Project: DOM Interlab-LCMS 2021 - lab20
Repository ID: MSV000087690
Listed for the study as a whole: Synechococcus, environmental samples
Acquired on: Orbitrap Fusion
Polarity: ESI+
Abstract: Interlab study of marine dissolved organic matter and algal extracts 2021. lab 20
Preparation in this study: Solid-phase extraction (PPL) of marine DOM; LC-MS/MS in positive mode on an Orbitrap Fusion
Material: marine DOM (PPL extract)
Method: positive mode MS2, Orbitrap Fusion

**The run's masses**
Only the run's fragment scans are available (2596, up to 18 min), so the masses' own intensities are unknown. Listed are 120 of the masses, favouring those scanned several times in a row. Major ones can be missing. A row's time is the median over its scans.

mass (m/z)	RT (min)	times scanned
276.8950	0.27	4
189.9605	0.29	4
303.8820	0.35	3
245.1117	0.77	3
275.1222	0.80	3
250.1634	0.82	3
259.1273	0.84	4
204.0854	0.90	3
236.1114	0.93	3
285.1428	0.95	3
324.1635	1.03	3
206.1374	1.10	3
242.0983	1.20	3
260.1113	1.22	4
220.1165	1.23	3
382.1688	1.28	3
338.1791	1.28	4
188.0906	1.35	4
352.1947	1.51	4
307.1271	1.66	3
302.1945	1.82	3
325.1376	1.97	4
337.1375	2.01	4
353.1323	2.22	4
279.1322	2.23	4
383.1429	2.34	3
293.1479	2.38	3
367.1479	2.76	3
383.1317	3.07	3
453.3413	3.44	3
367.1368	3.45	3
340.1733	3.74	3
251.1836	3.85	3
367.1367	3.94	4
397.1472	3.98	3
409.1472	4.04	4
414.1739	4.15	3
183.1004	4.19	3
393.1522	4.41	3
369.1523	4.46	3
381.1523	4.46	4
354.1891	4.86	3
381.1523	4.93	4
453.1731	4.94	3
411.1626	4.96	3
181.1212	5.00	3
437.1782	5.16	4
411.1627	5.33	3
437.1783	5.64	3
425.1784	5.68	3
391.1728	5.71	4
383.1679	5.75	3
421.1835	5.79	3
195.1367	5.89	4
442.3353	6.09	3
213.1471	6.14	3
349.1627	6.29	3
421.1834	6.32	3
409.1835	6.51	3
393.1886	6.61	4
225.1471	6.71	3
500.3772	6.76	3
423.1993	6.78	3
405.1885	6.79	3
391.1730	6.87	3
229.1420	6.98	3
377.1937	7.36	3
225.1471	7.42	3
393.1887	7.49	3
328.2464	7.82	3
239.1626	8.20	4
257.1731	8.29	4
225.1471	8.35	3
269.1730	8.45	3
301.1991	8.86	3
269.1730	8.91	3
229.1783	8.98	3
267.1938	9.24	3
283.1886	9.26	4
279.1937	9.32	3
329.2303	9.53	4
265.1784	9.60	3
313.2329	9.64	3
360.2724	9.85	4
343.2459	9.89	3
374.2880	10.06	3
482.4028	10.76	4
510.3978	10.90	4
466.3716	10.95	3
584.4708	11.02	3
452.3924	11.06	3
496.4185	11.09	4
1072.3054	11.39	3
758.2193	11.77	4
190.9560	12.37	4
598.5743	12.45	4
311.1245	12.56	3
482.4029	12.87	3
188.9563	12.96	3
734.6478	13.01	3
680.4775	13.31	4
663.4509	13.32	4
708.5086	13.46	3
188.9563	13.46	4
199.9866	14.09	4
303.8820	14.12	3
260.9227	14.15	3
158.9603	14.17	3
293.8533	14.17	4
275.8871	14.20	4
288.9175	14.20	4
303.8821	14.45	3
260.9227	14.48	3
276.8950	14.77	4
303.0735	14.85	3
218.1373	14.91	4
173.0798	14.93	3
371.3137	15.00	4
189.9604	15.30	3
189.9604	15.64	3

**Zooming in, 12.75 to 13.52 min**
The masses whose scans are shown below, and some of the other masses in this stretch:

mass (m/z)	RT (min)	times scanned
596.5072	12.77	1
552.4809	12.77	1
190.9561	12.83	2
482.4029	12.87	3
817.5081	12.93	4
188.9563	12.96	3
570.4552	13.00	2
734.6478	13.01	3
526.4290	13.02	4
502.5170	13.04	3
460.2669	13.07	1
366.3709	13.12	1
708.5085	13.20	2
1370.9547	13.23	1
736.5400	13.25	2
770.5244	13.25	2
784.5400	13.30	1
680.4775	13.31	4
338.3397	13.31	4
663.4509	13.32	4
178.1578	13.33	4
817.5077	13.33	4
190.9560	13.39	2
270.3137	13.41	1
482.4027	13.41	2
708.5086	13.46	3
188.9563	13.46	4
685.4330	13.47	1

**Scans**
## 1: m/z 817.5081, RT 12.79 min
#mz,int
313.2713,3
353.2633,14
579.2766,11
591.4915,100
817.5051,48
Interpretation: Tentatively the lipid SQDG 32:0 (C41H78O12S, [M+Na]+).
Fragment ions: 817.5051 precursor; 591.4915 C35H68NaO5+; 579.2766 C25H48NaO11S+; 353.2633 C19H38NaO4+

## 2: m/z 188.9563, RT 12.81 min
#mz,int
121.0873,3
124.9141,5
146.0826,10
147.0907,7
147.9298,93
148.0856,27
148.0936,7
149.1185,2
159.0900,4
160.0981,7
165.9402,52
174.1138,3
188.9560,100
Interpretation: No confident formula. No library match.

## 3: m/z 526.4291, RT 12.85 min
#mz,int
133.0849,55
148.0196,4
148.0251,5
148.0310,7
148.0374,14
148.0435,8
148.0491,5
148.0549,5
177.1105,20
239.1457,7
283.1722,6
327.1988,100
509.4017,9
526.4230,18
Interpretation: Ion C27H60NO8+, likely [M+NH4]+ of C27H56O8; structure open. Class: Organooxygen compounds. A better scan would help confirm this.
Fragment ions: 526.4230 precursor; 509.4017 C27H57O8+; 327.1988 C14H31O8+; 283.1722 C12H27O7+

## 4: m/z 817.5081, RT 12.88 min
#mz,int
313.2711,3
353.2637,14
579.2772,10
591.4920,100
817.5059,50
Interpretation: Tentatively the lipid SQDG 32:0 (C41H78O12S, [M+Na]+).
Fragment ions: 817.5059 precursor; 353.2637 C19H38NaO4+

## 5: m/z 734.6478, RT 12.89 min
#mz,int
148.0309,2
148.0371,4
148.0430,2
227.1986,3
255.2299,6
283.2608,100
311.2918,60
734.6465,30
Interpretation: Tentative formulas, best first: C42H88NO8+, score 0.10. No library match.

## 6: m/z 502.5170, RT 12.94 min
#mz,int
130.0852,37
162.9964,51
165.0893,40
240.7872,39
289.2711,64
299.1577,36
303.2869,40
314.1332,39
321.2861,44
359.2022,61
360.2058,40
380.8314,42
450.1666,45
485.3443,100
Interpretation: Small ions: 130.0852 C6H12NO2+. No confident formula. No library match.

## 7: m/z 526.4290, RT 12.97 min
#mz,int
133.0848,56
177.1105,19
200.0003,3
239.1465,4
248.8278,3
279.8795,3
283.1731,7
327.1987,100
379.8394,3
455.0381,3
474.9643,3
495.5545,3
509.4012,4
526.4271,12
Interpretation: Ion C27H60NO8+, likely [M+NH4]+ of C27H56O8; structure open.
Fragment ions: 526.4271 precursor; 509.4012 C27H57O8+; 327.1987 C14H31O8+; 283.1731 C12H27O7+

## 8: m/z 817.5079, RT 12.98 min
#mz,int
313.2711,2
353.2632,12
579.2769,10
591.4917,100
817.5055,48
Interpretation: Tentatively the lipid SQDG 32:0 (C41H78O12S, [M+Na]+).
Fragment ions: 817.5055 precursor; 591.4917 C35H68NaO5+; 579.2769 C25H48NaO11S+; 353.2632 C19H38NaO4+

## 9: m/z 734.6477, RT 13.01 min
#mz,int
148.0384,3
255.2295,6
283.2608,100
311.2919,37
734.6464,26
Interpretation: Tentative formulas, best first: C42H88NO8+, score 0.19. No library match.

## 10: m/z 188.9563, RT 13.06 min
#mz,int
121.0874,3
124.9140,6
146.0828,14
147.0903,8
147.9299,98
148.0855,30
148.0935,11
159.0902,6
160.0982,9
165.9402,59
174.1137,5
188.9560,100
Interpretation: No confident formula. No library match.

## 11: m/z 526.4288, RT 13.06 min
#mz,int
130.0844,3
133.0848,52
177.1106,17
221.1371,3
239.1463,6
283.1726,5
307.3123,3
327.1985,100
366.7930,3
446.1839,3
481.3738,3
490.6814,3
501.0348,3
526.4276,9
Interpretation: Ion C27H60NO8+, likely [M+NH4]+ of C27H56O8; structure open.
Fragment ions: 526.4276 precursor; 327.1985 C14H31O8+; 283.1726 C12H27O7+; 239.1463 C10H23O6+

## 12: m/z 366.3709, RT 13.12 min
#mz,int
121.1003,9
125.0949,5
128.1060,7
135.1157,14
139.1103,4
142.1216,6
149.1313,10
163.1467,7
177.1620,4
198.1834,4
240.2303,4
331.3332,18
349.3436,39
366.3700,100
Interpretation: Probably FA 24:1 amide, C24H47NO, as [M+H]+.
Fragment ions: 366.3700 precursor; 349.3436 C24H45O+; 331.3332 C24H43+; 240.2303 C15H30NO+; 198.1834 C12H24NO+; 177.1620 C13H21+; 163.1467 C12H19+; 149.1313 C11H17+; 142.1216 C8H16NO+; 139.1103 C9H15O+; 135.1157 C10H15+; 128.1060 C7H14NO+; 125.0949 C8H13O+; 121.1003 C9H13+

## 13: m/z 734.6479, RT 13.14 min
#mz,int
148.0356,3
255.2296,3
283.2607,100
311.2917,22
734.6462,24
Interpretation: Tentative formulas, best first: C42H88NO8+, score 0.14. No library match.

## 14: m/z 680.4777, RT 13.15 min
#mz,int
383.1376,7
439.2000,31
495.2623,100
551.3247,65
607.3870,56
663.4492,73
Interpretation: Likely Tris(2,4-di-tert-butylphenyl)phosphate, CC(C)(C)c1ccc(OP(=O)(Oc2ccc(C(C)(C)C)cc2C(C)(C)C)Oc2ccc(C(C)(C)C)cc2C(C)(C)C)c(C(C)(C)C)c1 (C42H63O4P, [M+NH4]+). Class: Organic phosphoric acids and derivatives.
Structure candidates for C42H63O4P [M+NH4]+, most likely first: Tris(2,4-di-tert-butylphenyl)phosphate, CC(C)(C)c1ccc(OP(=O)(Oc2ccc(C(C)(C)C)cc2C(C)(C)C)Oc2ccc(C(C)(C)C)cc2C(C)(C)C)c(C(C)(C)C)c1 72%; tris(3,5-ditert-butylphenyl) phosphate, CC(C)(C)c1cc(OP(=O)(Oc2cc(C(C)(C)C)cc(C(C)(C)C)c2)Oc2cc(C(C)(C)C)cc(C(C)(C)C)c2)cc(C(C)(C)C)c1 4%; not listed 24%
Fragment ions: 663.4492 C42H64O4P+; 607.3870 C38H56O4P+; 551.3247 C34H48O4P+; 495.2623 C30H40O4P+; 439.2000 C26H32O4P+; 383.1376 C22H24O4P+

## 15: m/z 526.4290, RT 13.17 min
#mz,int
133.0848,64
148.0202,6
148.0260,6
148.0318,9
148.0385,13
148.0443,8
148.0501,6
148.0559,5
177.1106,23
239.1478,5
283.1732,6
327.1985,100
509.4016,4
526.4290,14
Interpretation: Ion C27H60NO8+, likely [M+NH4]+ of C27H56O8; structure open. A better scan would help confirm this.
Fragment ions: 526.4290 precursor; 509.4016 C27H57O8+; 327.1985 C14H31O8+; 283.1732 C12H27O7+; 239.1478 C10H23O6+

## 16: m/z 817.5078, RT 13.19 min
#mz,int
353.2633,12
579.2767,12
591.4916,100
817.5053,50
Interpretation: Tentatively the lipid SQDG 32:0 (C41H78O12S, [M+Na]+).
Fragment ions: 817.5053 precursor; 591.4916 C35H68NaO5+; 579.2767 C25H48NaO11S+; 353.2633 C19H38NaO4+

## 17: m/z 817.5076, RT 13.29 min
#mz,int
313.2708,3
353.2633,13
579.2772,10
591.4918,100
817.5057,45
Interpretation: Tentatively the lipid SQDG 32:0 (C41H78O12S, [M+Na]+).
Fragment ions: 817.5057 precursor; 591.4918 C35H68NaO5+; 353.2633 C19H38NaO4+

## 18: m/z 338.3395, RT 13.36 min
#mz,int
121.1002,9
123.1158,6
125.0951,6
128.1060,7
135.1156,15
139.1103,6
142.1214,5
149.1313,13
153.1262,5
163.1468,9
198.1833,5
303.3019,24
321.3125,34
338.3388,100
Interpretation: C22H43NO, seen as [M+H]+: FA 22:1 amide.
Fragment ions: 338.3388 precursor; 321.3125 C22H41O+; 303.3019 C22H39+; 198.1833 C12H24NO+; 163.1468 C12H19+; 153.1262 C10H17O+; 149.1313 C11H17+; 142.1214 C8H16NO+; 139.1103 C9H15O+; 135.1156 C10H15+; 128.1060 C7H14NO+; 123.1158 C9H15+; 121.1002 C9H13+

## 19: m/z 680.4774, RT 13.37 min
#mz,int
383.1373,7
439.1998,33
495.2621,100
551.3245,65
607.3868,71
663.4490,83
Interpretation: Likely Tris(2,4-di-tert-butylphenyl)phosphate, CC(C)(C)c1ccc(OP(=O)(Oc2ccc(C(C)(C)C)cc2C(C)(C)C)Oc2ccc(C(C)(C)C)cc2C(C)(C)C)c(C(C)(C)C)c1 (C42H63O4P, [M+NH4]+).
Structure candidates for C42H63O4P [M+NH4]+, most likely first: Tris(2,4-di-tert-butylphenyl)phosphate, CC(C)(C)c1ccc(OP(=O)(Oc2ccc(C(C)(C)C)cc2C(C)(C)C)Oc2ccc(C(C)(C)C)cc2C(C)(C)C)c(C(C)(C)C)c1 72%; tris(3,5-ditert-butylphenyl) phosphate, CC(C)(C)c1cc(OP(=O)(Oc2cc(C(C)(C)C)cc(C(C)(C)C)c2)Oc2cc(C(C)(C)C)cc(C(C)(C)C)c2)cc(C(C)(C)C)c1 4%; not listed 24%
Fragment ions: 663.4490 C42H64O4P+; 607.3868 C38H56O4P+; 551.3245 C34H48O4P+; 495.2621 C30H40O4P+; 439.1998 C26H32O4P+; 383.1373 C22H24O4P+

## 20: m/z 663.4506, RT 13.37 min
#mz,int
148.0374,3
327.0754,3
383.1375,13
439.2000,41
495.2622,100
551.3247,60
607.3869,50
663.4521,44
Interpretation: This mass peaks at the same time as that of scan 14, and the two masses fit one molecule, C42H63O4P, as [M+NH4]+ there and [M+H]+ here. Putatively Tris(2,4-di-tert-butylphenyl)phosphate (C42H63O4P, [M+H]+): CC(C)(C)c1ccc(OP(=O)(Oc2ccc(C(C)(C)C)cc2C(C)(C)C)Oc2ccc(C(C)(C)C)cc2C(C)(C)C)c(C(C)(C)C)c1.
Fragment ions: 663.4521 precursor; 607.3869 C38H56O4P+; 551.3247 C34H48O4P+; 495.2622 C30H40O4P+; 439.2000 C26H32O4P+; 383.1375 C22H24O4P+

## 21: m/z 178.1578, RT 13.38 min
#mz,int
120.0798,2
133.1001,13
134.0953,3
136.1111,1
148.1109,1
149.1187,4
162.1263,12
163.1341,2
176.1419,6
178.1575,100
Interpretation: Ion C12H20N+, likely [M+H]+ of C12H19N; structure open. Class: Benzene and substituted derivatives.
Structure candidates for C12H19N [M+H]+, most likely first: 2,6-Diisopropylaniline, CC(C)c1cccc(C(C)C)c1N 30%; not listed 70%
Fragment ions: 178.1575 precursor; 163.1341 C11H17N+•; 162.1263 C11H16N+; 149.1187 C10H15N+•; 148.1109 C10H14N+; 136.1111 C9H14N+; 134.0953 C9H12N+; 133.1001 C10H13+; 120.0798 C8H10N+

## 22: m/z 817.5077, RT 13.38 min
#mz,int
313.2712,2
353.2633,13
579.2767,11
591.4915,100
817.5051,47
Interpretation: Tentatively the lipid SQDG 32:0 (C41H78O12S, [M+Na]+).
Fragment ions: 817.5051 precursor; 591.4915 C35H68NaO5+; 579.2767 C25H48NaO11S+; 353.2633 C19H38NaO4+

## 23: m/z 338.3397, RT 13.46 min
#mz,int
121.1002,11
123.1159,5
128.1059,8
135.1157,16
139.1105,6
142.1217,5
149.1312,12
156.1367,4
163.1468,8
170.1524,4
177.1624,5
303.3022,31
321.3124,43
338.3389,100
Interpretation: FA 22:1 amide, C22H43NO, [M+H]+ (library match).
Fragment ions: 338.3389 precursor; 321.3124 C22H41O+; 303.3022 C22H39+; 177.1624 C13H21+; 170.1524 C10H20NO+; 163.1468 C12H19+; 156.1367 C9H18NO+; 149.1312 C11H17+; 142.1217 C8H16NO+; 139.1105 C9H15O+; 135.1157 C10H15+; 128.1059 C7H14NO+; 123.1159 C9H15+; 121.1002 C9H13+

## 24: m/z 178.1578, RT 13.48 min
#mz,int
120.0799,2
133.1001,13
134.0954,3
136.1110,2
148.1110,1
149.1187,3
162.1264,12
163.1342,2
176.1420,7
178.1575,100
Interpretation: Ion C12H20N+, likely [M+H]+ of C12H19N; structure open. Class: Benzene and substituted derivatives.
Structure candidates for C12H19N [M+H]+, most likely first: 2,6-Diisopropylaniline, CC(C)c1cccc(C(C)C)c1N 30%; not listed 70%
Fragment ions: 178.1575 precursor; 163.1342 C11H17N+•; 162.1264 C11H16N+; 149.1187 C10H15N+•; 148.1110 C10H14N+; 136.1110 C9H14N+; 134.0954 C9H12N+; 133.1001 C10H13+; 120.0799 C8H10N+

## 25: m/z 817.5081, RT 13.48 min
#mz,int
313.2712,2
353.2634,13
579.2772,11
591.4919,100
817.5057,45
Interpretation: Tentatively the lipid SQDG 32:0 (C41H78O12S, [M+Na]+).
Fragment ions: 817.5057 precursor; 353.2634 C19H38NaO4+

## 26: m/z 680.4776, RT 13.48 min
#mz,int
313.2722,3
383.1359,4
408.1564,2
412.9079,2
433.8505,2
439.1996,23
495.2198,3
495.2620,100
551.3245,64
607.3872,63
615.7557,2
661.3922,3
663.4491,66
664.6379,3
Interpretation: Likely Tris(2,4-di-tert-butylphenyl)phosphate, CC(C)(C)c1ccc(OP(=O)(Oc2ccc(C(C)(C)C)cc2C(C)(C)C)Oc2ccc(C(C)(C)C)cc2C(C)(C)C)c(C(C)(C)C)c1 (C42H63O4P, [M+NH4]+).
Structure candidates for C42H63O4P [M+NH4]+, most likely first: Tris(2,4-di-tert-butylphenyl)phosphate, CC(C)(C)c1ccc(OP(=O)(Oc2ccc(C(C)(C)C)cc2C(C)(C)C)Oc2ccc(C(C)(C)C)cc2C(C)(C)C)c(C(C)(C)C)c1 71%; tris(3,5-ditert-butylphenyl) phosphate, CC(C)(C)c1cc(OP(=O)(Oc2cc(C(C)(C)C)cc(C(C)(C)C)c2)Oc2cc(C(C)(C)C)cc(C(C)(C)C)c2)cc(C(C)(C)C)c1 4%; not listed 25%
Fragment ions: 663.4491 C42H64O4P+; 607.3872 C38H56O4P+; 551.3245 C34H48O4P+; 495.2620 C30H40O4P+; 439.1996 C26H32O4P+

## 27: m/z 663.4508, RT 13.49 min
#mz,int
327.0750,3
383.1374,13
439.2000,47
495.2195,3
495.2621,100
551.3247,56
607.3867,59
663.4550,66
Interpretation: This mass peaks at the same time as that of scan 14, and the two masses fit one molecule, C42H63O4P, as [M+NH4]+ there and [M+H]+ here. [M+H]+, C42H63O4P, CC(C)(C)c1ccc(OP(=O)(Oc2ccc(C(C)(C)C)cc2C(C)(C)C)Oc2ccc(C(C)(C)C)cc2C(C)(C)C)c(C(C)(C)C)c1, Tris(2,4-di-tert-butylphenyl)phosphate [level 2].
Fragment ions: 663.4550 precursor; 607.3867 C38H56O4P+; 551.3247 C34H48O4P+; 495.2621 C30H40O4P+; 439.2000 C26H32O4P+; 383.1374 C22H24O4P+

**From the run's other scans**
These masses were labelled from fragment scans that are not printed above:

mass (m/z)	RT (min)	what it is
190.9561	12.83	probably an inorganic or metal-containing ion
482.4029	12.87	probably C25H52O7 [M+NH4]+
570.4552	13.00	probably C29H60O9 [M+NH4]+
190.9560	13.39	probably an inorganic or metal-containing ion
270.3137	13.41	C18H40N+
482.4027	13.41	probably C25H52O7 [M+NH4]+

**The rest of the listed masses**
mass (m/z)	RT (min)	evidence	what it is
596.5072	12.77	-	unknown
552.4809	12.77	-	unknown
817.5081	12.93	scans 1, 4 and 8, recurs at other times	tentatively SQDG 32:0, C41H78O12S [M+Na]+ (perhaps background, or a peak's tail)
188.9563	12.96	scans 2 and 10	unknown
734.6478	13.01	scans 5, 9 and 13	unknown
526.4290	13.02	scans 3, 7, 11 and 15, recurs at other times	probably C27H56O8 [M+NH4]+ (perhaps background, or a peak's tail)
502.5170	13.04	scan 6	unknown
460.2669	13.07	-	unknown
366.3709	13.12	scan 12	likely FA 24:1 amide, C24H47NO [M+H]+, usually a lab contaminant
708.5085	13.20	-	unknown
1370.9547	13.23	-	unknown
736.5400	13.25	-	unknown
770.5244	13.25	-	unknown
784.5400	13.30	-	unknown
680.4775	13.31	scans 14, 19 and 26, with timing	probably [M+NH4]+ of the molecule that gives 663.4509 (putatively Tris(2,4-di-tert-butylphenyl)phosphate), usually a lab contaminant
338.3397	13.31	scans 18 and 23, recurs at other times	putatively FA 22:1 amide, C22H43NO [M+H]+, usually a lab contaminant (perhaps background, or a peak's tail)
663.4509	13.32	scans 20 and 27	putatively Tris(2,4-di-tert-butylphenyl)phosphate, C42H63O4P [M+H]+, usually a lab contaminant
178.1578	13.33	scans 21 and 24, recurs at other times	probably C12H19N [M+H]+ (perhaps background, or a peak's tail)
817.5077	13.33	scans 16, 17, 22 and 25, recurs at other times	tentatively SQDG 32:0, C41H78O12S [M+Na]+ (perhaps background, or a peak's tail)
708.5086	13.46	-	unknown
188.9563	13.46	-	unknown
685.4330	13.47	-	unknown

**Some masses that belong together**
- At 13.32 min, 2 masses probably come from one molecule, putatively Tris(2,4-di-tert-butylphenyl)phosphate (C42H63O4P), usually a lab contaminant: 663.4509 [M+H]+ and 680.4775 [M+NH4]+.